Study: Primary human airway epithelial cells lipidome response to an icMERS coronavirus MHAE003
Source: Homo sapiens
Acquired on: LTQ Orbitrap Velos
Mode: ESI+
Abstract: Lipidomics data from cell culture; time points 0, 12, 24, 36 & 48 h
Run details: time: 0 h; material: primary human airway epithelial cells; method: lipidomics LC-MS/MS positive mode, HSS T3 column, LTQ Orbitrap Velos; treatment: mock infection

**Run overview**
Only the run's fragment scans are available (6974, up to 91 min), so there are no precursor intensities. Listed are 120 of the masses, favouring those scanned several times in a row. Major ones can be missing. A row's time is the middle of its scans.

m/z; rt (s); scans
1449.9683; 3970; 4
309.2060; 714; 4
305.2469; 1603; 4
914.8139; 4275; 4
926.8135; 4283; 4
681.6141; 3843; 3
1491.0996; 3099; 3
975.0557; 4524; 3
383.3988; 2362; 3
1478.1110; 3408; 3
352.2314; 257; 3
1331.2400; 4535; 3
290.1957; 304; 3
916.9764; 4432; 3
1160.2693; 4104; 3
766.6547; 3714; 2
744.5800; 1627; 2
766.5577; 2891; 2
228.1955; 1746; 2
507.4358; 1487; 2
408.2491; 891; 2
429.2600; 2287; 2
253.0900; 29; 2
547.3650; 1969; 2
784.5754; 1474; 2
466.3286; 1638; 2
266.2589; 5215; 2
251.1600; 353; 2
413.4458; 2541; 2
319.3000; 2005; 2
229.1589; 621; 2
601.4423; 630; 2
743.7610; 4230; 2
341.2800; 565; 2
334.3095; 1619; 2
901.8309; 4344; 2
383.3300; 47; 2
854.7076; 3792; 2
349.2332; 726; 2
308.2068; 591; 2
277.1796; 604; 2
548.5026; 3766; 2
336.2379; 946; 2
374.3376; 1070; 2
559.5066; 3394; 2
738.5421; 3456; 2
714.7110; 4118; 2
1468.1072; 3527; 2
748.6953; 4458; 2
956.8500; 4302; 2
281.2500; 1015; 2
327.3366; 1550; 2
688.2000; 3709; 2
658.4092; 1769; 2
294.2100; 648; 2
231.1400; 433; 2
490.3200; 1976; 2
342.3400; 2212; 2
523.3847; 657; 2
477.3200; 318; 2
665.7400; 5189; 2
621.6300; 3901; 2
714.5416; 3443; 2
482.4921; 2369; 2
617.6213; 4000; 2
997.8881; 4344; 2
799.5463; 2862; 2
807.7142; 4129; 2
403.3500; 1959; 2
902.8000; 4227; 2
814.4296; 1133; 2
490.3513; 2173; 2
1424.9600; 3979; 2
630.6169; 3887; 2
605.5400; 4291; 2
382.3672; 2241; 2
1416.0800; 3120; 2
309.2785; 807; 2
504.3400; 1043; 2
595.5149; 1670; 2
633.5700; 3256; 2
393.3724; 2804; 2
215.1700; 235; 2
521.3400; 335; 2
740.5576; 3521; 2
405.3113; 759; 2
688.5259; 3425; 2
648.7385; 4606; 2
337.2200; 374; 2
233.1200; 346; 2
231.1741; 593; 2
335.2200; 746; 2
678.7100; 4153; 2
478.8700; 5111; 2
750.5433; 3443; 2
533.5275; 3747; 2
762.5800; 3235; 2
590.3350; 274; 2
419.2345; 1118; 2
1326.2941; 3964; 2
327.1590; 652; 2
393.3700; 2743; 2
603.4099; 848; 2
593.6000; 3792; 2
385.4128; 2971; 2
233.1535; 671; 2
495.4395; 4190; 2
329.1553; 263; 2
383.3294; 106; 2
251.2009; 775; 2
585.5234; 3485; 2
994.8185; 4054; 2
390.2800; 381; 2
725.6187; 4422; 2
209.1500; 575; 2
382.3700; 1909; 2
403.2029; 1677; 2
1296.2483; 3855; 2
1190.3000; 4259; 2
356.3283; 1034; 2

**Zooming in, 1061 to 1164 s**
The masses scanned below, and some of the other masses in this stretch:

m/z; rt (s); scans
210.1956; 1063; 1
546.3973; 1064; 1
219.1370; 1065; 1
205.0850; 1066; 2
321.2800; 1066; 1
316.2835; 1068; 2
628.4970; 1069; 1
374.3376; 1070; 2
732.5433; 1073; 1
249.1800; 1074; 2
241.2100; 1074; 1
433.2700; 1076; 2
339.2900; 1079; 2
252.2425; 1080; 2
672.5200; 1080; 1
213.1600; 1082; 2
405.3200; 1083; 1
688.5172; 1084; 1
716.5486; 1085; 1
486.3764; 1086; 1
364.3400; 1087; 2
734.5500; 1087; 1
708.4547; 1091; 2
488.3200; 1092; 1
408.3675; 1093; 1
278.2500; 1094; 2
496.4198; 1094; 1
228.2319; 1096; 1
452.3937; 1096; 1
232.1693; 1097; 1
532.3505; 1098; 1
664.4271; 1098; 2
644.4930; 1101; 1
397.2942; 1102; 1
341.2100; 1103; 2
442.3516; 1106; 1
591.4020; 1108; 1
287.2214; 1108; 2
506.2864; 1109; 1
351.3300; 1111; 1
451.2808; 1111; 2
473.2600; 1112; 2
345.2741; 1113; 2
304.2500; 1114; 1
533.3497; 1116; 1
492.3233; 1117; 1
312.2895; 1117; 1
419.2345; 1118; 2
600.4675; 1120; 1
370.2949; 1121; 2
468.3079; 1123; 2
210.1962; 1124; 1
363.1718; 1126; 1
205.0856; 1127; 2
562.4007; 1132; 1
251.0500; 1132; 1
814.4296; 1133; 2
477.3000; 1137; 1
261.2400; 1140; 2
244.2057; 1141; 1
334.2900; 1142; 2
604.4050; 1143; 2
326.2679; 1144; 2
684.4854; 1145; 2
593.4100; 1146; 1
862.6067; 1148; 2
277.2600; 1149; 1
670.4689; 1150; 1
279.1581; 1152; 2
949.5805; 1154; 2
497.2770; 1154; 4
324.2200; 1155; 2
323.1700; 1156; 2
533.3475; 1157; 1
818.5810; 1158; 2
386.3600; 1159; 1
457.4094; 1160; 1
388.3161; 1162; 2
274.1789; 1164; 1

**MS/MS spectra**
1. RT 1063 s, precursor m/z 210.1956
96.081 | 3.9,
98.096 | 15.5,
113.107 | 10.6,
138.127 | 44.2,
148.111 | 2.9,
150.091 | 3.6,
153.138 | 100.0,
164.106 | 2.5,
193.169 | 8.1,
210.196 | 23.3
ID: Ion C12H24N3+, likely [M+H]+ of C12H23N3; structure open. (p = 0.85).
Assigned peaks: 210.196 precursor; 193.169 C12H21N2+; 153.138 C9H17N2+; 138.127 C9H16N+; 113.107 C6H13N2+; 98.096 C6H12N+

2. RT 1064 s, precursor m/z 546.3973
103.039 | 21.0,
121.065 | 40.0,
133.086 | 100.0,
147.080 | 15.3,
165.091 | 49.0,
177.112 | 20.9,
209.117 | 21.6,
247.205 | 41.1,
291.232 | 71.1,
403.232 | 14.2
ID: Tentatively CCCCCCCCCc1ccc(OCCOCCOCCOCCOCCOCCOCCO)cc1 or a related isomer (C29H52O8, [M+NH4]+). (p = 0.51).
Assigned peaks: 403.232 C20H35O8+; 291.232 C19H31O2+; 247.205 C17H27O+; 209.117 C12H17O3+; 165.091 C10H13O2+; 147.080 C10H11O+; 121.065 C8H9O+; 103.039 C4H7O3+
Chance of each structure for C29H52O8 [M+NH4]+: 0.21 CCCCCCCCCc1ccc(OCCOCCOCCOCCOCCOCCOCCO)cc1; 0.17 CCCCCCC(C)(C)c1ccc(OCCOCCOCCOCCOCCOCCOCCO)cc1; 0.62 other

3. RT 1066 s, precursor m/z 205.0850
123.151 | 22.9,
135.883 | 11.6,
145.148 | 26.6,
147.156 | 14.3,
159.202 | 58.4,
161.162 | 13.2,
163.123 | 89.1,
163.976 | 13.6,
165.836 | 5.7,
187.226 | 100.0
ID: Tentative composition C12H13O3+. This scan alone may not settle the call. Some main peaks are unassigned, so the spectrum may be mixed.

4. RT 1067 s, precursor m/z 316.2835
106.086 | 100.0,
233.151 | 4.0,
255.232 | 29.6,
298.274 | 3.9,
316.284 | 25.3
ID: Likely N,N-bis(2-hydroxyethyl)tetradecanamide, CCCCCCCCCCCCCC(=O)N(CCO)CCO or a close isomer (C18H37NO3, [M+H]+). (p = 0.73). Class: Fatty Acyls.
Assigned peaks: 316.284 precursor; 255.232 C16H31O2+; 106.086 C4H12NO2+

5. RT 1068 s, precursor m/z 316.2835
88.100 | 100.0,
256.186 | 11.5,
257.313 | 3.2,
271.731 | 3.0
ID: Composition C18H38NO3+; not identified further.

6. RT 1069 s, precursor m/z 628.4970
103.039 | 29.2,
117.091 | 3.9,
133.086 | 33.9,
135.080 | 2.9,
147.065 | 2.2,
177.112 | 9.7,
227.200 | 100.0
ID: Tentatively CCCCCCCCCCCCCCOCCOCCOCCOCCOCCOCCOCCOCCOCCO or a related isomer (C32H66O10, [M+NH4]+). (p = 0.66).
Assigned peaks: 227.200 C14H27O2+; 177.112 C8H17O4+; 133.086 C6H13O3+; 103.039 C4H7O3+

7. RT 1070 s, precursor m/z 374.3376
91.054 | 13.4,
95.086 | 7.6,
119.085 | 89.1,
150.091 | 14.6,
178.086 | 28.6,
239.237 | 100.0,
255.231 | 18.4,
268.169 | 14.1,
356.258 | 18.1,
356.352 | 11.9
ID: Small ions: 119.085 C9H11+, 95.086 C7H11+, 91.054 C7H7+.

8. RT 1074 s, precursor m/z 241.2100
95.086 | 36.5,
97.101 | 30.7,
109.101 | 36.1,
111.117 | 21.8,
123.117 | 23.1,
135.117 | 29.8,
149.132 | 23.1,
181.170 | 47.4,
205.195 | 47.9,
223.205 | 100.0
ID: Unknown.

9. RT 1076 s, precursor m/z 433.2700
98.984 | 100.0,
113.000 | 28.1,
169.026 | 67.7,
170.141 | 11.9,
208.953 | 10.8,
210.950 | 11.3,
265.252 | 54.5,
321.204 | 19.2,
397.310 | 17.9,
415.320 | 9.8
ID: No annotation.

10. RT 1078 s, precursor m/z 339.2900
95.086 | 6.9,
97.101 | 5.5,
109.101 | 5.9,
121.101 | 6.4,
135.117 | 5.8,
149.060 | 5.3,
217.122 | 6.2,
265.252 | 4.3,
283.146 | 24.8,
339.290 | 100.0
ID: Tentative composition C21H39O3+. (p = 0.78).
Assigned peaks: 339.290 precursor; 265.252 C18H33O+; 135.117 C10H15+; 121.101 C9H13+; 109.101 C8H13+; 97.101 C7H13+; 95.086 C7H11+

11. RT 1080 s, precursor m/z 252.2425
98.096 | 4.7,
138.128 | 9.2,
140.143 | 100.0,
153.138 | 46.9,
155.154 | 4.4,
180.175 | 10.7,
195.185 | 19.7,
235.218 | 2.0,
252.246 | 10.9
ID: Ion C15H30N3+, likely [M+H]+ of C15H29N3; structure open. (p = 0.98).
Assigned peaks: 252.246 precursor; 195.185 C12H23N2+; 180.175 C12H22N+; 155.154 C9H19N2+; 153.138 C9H17N2+; 140.143 C9H18N+; 138.128 C9H16N+; 98.096 C6H12N+

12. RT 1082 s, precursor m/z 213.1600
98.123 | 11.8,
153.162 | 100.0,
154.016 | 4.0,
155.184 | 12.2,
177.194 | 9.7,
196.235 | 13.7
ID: Composition C11H21N2O2+; not identified further. This scan alone may not settle the call. Some main peaks are unassigned, so the spectrum may be mixed.

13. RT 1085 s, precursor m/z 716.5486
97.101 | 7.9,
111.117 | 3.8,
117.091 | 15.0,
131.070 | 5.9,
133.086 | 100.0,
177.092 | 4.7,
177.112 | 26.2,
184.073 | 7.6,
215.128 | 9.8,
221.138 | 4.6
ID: Tentatively CCCCCCCCCCCCCCOCCOCCOCCOCCOCCOCCOCCOCCOCCOCCOCCO or a related isomer (C36H74O12, [M+NH4]+). (p = 0.50).
Assigned peaks: 221.138 C10H21O5+; 215.128 C11H19O4+; 177.112 C8H17O4+; 177.092 C11H13O2+; 133.086 C6H13O3+; 131.070 C6H11O3+; 117.091 C6H13O2+; 97.101 C7H13+

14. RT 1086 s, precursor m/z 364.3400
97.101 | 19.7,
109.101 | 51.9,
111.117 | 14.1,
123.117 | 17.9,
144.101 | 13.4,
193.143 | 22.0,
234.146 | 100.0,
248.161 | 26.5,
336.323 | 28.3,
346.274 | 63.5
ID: Small ions: 123.117 C9H15+, 111.117 C8H15+, 109.101 C8H13+, 97.101 C7H13+.

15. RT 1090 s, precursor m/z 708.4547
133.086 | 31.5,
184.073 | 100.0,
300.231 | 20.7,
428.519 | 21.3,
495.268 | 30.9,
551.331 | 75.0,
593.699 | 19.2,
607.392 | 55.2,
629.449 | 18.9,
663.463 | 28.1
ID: Formula only (level 4): ion C39H67NO8P+; adduct uncertain.
Assigned peaks: 663.463 C38H66NO6P+•; 607.392 C38H56O4P+; 300.231 C20H30NO+; 184.073 C5H15NO4P+

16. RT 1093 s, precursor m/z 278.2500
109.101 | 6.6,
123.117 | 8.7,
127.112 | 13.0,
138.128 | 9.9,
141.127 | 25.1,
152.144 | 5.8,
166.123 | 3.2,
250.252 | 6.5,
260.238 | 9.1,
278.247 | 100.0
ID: Tentative composition C18H32NO+. (p = 0.79).
Assigned peaks: 278.247 precursor; 260.238 C18H30N+; 250.252 C17H32N+; 166.123 C10H16NO+; 152.144 C10H18N+; 141.127 C9H17O+; 138.128 C9H16N+; 127.112 C8H15O+; 123.117 C9H15+; 109.101 C8H13+

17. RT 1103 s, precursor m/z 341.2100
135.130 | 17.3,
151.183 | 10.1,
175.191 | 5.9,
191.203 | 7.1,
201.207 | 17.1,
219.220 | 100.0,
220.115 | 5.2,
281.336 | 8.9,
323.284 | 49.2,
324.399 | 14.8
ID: Composition C22H29O3+; not identified further. This scan alone may not settle the call. Some main peaks are unassigned, so the spectrum may be mixed.

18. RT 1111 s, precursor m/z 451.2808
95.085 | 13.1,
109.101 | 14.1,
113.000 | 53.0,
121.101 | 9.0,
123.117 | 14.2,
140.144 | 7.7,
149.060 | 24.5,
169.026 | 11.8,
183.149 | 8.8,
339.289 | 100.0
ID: Ion C22H44O7P+, likely [M+H]+ of C22H43O7P; structure open. (p = 0.90). Class: Glycerophospholipids.
Assigned peaks: 339.289 C21H39O3+; 169.026 C4H10O5P+; 149.060 C9H9O2+; 123.117 C9H15+; 121.101 C9H13+; 113.000 CH6O4P+; 109.101 C8H13+; 95.085 C7H11+
Chance of each structure for C22H43O7P [M+H]+: 0.37 CCCCCCCCC=CCCCCCCCC(=O)OCC(O)COP(=O)(O)OC; 0.13 CCCCCCCCC=CCCCCCCCC(=O)OC(CO)COP(=O)(O)OC; 0.50 other

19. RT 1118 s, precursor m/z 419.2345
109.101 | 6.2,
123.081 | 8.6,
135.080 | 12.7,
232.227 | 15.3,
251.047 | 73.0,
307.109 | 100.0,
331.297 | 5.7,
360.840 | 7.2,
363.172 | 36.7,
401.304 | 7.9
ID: Ion C24H36O4P+, likely [M+H]+ of C24H35O4P; structure open. (p = 0.91). Class: Organic phosphoric acids and derivatives.
Assigned peaks: 363.172 C20H28O4P+; 307.109 C16H20O4P+; 251.047 C12H12O4P+; 135.080 C9H11O+; 123.081 C8H11O+; 109.101 C8H13+

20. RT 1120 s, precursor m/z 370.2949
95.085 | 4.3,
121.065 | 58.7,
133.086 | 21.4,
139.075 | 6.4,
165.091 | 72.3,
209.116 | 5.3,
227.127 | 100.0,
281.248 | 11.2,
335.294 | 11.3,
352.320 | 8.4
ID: Ion C21H40NO4+, likely [M+NH4]+ of C21H36O4; structure open. (p = 0.94). Class: Phenol ethers.
Assigned peaks: 281.248 C18H33O2+; 227.127 C12H19O4+; 165.091 C10H13O2+; 139.075 C8H11O2+; 121.065 C8H9O+; 95.085 C7H11+
Chance of each structure for C21H36O4 [M+NH4]+: 0.29 CCCCCCC(C)(C)c1ccc(OCCOCCOCCO)cc1; 0.71 other

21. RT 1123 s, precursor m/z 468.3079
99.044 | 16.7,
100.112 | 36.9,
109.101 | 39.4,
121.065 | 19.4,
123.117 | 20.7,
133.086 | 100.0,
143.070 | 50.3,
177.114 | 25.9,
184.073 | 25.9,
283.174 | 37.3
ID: Tentative composition C22H47NO7P+. (p = 0.51).
Assigned peaks: 184.073 C5H15NO4P+; 143.070 C7H11O3+; 133.086 C6H13O3+; 123.117 C9H15+; 121.065 C8H9O+; 109.101 C8H13+; 100.112 C6H14N+; 99.044 C5H7O2+

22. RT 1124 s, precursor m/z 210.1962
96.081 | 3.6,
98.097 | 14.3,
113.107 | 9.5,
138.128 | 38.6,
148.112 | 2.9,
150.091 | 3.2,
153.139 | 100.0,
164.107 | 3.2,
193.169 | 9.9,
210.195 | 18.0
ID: Ion C12H24N3+, likely [M+H]+ of C12H23N3; structure open. (p = 0.85).
Assigned peaks: 210.195 precursor; 193.169 C12H21N2+; 153.139 C9H17N2+; 138.128 C9H16N+; 113.107 C6H13N2+; 98.097 C6H12N+

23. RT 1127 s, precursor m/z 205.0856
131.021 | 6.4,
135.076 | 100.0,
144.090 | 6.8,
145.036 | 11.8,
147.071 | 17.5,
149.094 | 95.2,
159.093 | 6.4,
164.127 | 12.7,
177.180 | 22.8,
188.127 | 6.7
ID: Composition C12H13O3+; not identified further. This scan alone may not settle the call. Some main peaks are unassigned, so the spectrum may be mixed.

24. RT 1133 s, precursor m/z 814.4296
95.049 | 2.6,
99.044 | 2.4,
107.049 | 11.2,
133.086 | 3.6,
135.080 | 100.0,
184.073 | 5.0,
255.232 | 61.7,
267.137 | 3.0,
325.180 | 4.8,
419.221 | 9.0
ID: [M+NH4]+ of C51H56O8; best candidate, uncertain: CC(C)(c1ccc(O)cc1)c1ccc(OCC(O)COc2ccc(C(C)(C)c3ccc(OCC(O)COc4ccc(C(C)(C)c5ccc(O)cc5)cc4)cc3)cc2)cc1. (p = 0.59).
Assigned peaks: 419.221 C27H31O4+; 325.180 C21H25O3+; 255.232 C16H31O2+; 135.080 C9H11O+; 107.049 C7H7O+
Chance of each structure for C51H56O8 [M+NH4]+: 0.59 CC(C)(c1ccc(O)cc1)c1ccc(OCC(O)COc2ccc(C(C)(C)c3ccc(OCC(O)COc4ccc(C(C)(C)c5ccc(O)cc5)cc4)cc3)cc2)cc1; 0.41 other

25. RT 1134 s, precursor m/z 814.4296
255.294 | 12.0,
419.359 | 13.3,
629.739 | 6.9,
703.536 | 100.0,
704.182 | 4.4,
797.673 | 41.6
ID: Composition C51H60NO8+; not identified further. This scan alone may not settle the call. Some main peaks are unassigned, so the spectrum may be mixed.

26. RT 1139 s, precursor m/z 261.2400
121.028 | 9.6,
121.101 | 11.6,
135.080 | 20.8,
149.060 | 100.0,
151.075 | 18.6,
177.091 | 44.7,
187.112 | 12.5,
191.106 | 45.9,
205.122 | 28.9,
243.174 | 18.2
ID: Unassigned.

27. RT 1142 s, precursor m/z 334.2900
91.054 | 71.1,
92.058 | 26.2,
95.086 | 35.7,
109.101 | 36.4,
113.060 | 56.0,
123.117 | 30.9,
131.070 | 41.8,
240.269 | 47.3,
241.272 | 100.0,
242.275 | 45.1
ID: Small ions: 123.117 C9H15+, 109.101 C8H13+, 95.086 C7H11+, 91.054 C7H7+.

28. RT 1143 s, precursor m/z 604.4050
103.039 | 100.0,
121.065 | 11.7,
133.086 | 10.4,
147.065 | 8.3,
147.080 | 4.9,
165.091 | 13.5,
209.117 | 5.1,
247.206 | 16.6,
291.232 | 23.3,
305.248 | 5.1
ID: [M+NH4]+ of C31H54O10; best candidate, uncertain: CCCCCCCCCc1ccc(OCCOCCOCCOCCOCCOCCOCCOCC(=O)O)cc1. (p = 0.64).
Assigned peaks: 305.248 C20H33O2+; 291.232 C19H31O2+; 247.206 C17H27O+; 209.117 C12H17O3+; 165.091 C10H13O2+; 147.080 C10H11O+; 147.065 C6H11O4+; 133.086 C6H13O3+; 121.065 C8H9O+; 103.039 C4H7O3+
Chance of each structure for C31H54O10 [M+NH4]+: 0.64 CCCCCCCCCc1ccc(OCCOCCOCCOCCOCCOCCOCCOCC(=O)O)cc1; 0.06 CCC(C)CCC(CC)c1ccc(OCCOCCOCCOCCOCCOCCOCCOCC(=O)O)cc1; 0.30 other

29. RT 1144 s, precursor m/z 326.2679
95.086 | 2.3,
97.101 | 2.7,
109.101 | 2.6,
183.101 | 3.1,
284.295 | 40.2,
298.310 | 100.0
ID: Tentative composition C19H36NO3+. This scan alone may not settle the call.

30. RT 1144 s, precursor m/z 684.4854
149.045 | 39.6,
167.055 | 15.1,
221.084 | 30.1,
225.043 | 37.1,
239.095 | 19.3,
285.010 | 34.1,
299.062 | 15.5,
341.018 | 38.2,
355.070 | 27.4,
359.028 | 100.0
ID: Likely siloxane background ion. (p = 0.95)

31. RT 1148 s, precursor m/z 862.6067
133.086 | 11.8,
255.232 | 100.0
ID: Likely CCCCCCCCCCCCCC(=O)OCCOCCOCCOCCOCCOCCOCCOCCOCCOCCOCCOCCOCCOCCO or a close isomer (C42H84O16, [M+NH4]+). (p = 0.76). Class: Fatty Acyls.
Assigned peaks: 255.232 C16H31O2+; 133.086 C6H13O3+

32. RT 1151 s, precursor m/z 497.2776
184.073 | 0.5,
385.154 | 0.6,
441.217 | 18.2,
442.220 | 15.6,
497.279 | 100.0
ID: [M+Na]+ of C28H43O4P; best candidate, uncertain: bis(2,4-ditert-butylphenyl) hydrogen phosphate, CC(C)(C)c1ccc(OP(=O)(O)Oc2ccc(C(C)(C)C)cc2C(C)(C)C)c(C(C)(C)C)c1. This ion alone may not settle the call. (p = 0.53).
Assigned peaks: 497.279 precursor; 441.217 C24H35NaO4P+

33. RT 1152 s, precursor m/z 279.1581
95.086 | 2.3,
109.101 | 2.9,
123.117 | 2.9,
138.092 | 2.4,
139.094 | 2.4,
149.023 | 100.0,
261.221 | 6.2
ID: Tentatively Dibutyl phthalate, CCCCOC(=O)c1ccccc1C(=O)OCCCC or a related isomer (C16H22O4, [M+H]+). (p = 0.51). Class: Benzene and substituted derivatives.
Assigned peaks: 149.023 C8H5O3+

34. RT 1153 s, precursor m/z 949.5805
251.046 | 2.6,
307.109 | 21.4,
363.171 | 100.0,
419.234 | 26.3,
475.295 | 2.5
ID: Tentative composition C56H87O8P2+. (p = 0.76)

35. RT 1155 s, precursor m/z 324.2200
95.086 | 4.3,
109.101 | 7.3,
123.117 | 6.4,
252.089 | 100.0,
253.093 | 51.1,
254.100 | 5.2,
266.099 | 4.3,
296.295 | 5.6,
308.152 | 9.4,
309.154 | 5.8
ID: Small ions: 123.117 C9H15+, 109.101 C8H13+.

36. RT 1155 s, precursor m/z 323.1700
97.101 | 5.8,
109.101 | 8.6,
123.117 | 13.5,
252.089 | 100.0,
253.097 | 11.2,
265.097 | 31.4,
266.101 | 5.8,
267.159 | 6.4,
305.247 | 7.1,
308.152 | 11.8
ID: Small ions: 123.117 C9H15+, 109.101 C8H13+, 97.101 C7H13+.

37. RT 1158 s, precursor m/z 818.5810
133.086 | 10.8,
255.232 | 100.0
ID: Likely CCCCCCCCCCCCCC(=O)OCCOCCOCCOCCOCCOCCOCCOCCOCCOCCOCCOCCOCCO or a close isomer (C40H80O15, [M+NH4]+). (p = 0.77). Class: Fatty Acyls.
Assigned peaks: 255.232 C16H31O2+; 133.086 C6H13O3+

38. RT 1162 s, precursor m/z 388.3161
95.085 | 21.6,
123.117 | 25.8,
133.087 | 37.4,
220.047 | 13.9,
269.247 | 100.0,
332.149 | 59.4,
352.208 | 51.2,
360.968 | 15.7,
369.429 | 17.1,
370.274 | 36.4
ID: Small ions: 133.087 C6H13O3+, 123.117 C9H15+, 95.085 C7H11+.

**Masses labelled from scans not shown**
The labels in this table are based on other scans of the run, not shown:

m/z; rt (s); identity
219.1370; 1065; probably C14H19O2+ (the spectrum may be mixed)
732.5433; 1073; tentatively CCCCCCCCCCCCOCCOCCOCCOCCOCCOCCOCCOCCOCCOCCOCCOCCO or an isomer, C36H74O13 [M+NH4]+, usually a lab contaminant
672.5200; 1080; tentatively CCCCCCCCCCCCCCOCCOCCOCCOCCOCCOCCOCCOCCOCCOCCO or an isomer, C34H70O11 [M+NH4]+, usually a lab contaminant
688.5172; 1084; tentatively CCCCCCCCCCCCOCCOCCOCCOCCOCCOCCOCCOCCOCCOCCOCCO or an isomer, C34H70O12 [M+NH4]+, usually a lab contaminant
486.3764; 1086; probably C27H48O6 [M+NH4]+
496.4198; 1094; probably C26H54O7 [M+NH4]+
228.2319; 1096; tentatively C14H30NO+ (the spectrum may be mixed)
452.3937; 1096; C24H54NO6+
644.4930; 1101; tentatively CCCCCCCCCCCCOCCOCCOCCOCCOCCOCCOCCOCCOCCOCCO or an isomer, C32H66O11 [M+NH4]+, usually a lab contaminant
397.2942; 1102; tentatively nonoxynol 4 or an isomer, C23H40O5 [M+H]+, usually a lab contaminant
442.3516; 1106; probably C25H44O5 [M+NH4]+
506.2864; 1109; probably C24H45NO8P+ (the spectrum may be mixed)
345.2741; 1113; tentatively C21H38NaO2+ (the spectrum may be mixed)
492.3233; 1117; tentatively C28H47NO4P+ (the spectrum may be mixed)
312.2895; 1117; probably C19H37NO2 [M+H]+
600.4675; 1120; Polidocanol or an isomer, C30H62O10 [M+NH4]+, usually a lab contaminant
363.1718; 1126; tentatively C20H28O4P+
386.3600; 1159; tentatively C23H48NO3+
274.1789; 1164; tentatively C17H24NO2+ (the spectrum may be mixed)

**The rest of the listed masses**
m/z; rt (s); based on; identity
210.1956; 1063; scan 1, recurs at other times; probably C12H23N3 [M+H]+ (perhaps background, or a peak's tail)
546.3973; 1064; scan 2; tentatively CCCCCCCCCc1ccc(OCCOCCOCCOCCOCCOCCOCCO)cc1 or an isomer, C29H52O8 [M+NH4]+, usually a lab contaminant
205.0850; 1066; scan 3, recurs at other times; tentatively C12H13O3+ (the spectrum may be mixed) (perhaps background, or a peak's tail)
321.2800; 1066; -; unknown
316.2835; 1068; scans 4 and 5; likely N,N-bis(2-hydroxyethyl)tetradecanamide or an isomer, C18H37NO3 [M+H]+, usually a lab contaminant
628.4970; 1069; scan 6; tentatively CCCCCCCCCCCCCCOCCOCCOCCOCCOCCOCCOCCOCCOCCO or an isomer, C32H66O10 [M+NH4]+, usually a lab contaminant
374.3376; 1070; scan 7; unknown
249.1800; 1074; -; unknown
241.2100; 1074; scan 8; unknown
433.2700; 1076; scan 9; unknown
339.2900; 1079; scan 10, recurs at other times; tentatively C21H39O3+ (perhaps background, or a peak's tail)
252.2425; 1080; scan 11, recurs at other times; probably C15H29N3 [M+H]+ (perhaps background, or a peak's tail)
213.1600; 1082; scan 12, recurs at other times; probably C11H21N2O2+ (the spectrum may be mixed) (perhaps background, or a peak's tail)
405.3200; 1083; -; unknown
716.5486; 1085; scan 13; tentatively CCCCCCCCCCCCCCOCCOCCOCCOCCOCCOCCOCCOCCOCCOCCOCCO or an isomer, C36H74O12 [M+NH4]+, usually a lab contaminant
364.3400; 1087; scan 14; unknown
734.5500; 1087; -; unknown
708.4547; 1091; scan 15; C39H67NO8P+
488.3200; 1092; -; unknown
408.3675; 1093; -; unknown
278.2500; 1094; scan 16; tentatively C18H32NO+
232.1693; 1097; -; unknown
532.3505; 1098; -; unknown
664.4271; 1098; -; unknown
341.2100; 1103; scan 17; probably C22H29O3+ (the spectrum may be mixed)
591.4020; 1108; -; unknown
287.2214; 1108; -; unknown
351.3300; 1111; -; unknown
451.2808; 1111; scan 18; probably C22H43O7P [M+H]+
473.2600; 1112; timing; probably [M+Na]+ of the molecule that gives 451.2808 (C22H43O7P)
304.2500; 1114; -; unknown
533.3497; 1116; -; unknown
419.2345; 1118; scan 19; probably C24H35O4P [M+H]+
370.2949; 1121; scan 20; probably C21H36O4 [M+NH4]+
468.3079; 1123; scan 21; tentatively C22H47NO7P+
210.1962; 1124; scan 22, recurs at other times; probably C12H23N3 [M+H]+ (perhaps background, or a peak's tail)
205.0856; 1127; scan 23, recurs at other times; probably C12H13O3+ (the spectrum may be mixed) (perhaps background, or a peak's tail)
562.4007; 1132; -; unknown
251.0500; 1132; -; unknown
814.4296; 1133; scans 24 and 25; tentatively CC(C)(c1ccc(O)cc1)c1ccc(OCC(O)COc2ccc(C(C)(C)c3ccc(OCC(O)COc4ccc(C(C)(C)c5ccc(O)cc5)cc4)cc3)cc2)cc1, C51H56O8 [M+NH4]+, usually a lab contaminant
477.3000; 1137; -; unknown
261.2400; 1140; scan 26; unknown
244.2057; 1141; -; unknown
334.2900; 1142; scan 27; unknown
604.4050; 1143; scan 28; tentatively CCCCCCCCCc1ccc(OCCOCCOCCOCCOCCOCCOCCOCC(=O)O)cc1, C31H54O10 [M+NH4]+, usually a lab contaminant
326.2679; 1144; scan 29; tentatively C19H36NO3+
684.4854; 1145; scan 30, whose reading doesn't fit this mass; unknown
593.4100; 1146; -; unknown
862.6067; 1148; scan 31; likely CCCCCCCCCCCCCC(=O)OCCOCCOCCOCCOCCOCCOCCOCCOCCOCCOCCOCCOCCOCCO or an isomer, C42H84O16 [M+NH4]+, usually a lab contaminant
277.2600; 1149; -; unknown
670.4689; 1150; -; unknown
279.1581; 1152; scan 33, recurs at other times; tentatively Dibutyl phthalate or an isomer, C16H22O4 [M+H]+, usually a lab contaminant (perhaps background, or a peak's tail)
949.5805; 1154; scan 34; tentatively C56H87O8P2+
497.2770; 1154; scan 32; tentatively bis(2,4-ditert-butylphenyl) hydrogen phosphate, C28H43O4P [M+Na]+, usually a lab contaminant
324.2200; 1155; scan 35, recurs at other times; unknown (perhaps background, or a peak's tail)
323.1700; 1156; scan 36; unknown
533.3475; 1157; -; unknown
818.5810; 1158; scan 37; likely CCCCCCCCCCCCCC(=O)OCCOCCOCCOCCOCCOCCOCCOCCOCCOCCOCCOCCOCCO or an isomer, C40H80O15 [M+NH4]+, usually a lab contaminant
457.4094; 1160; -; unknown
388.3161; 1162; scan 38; unknown

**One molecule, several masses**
- At 1111 s, 2 masses probably come from one molecule, C22H43O7P: 451.2808 [M+H]+ and 473.2600 [M+Na]+.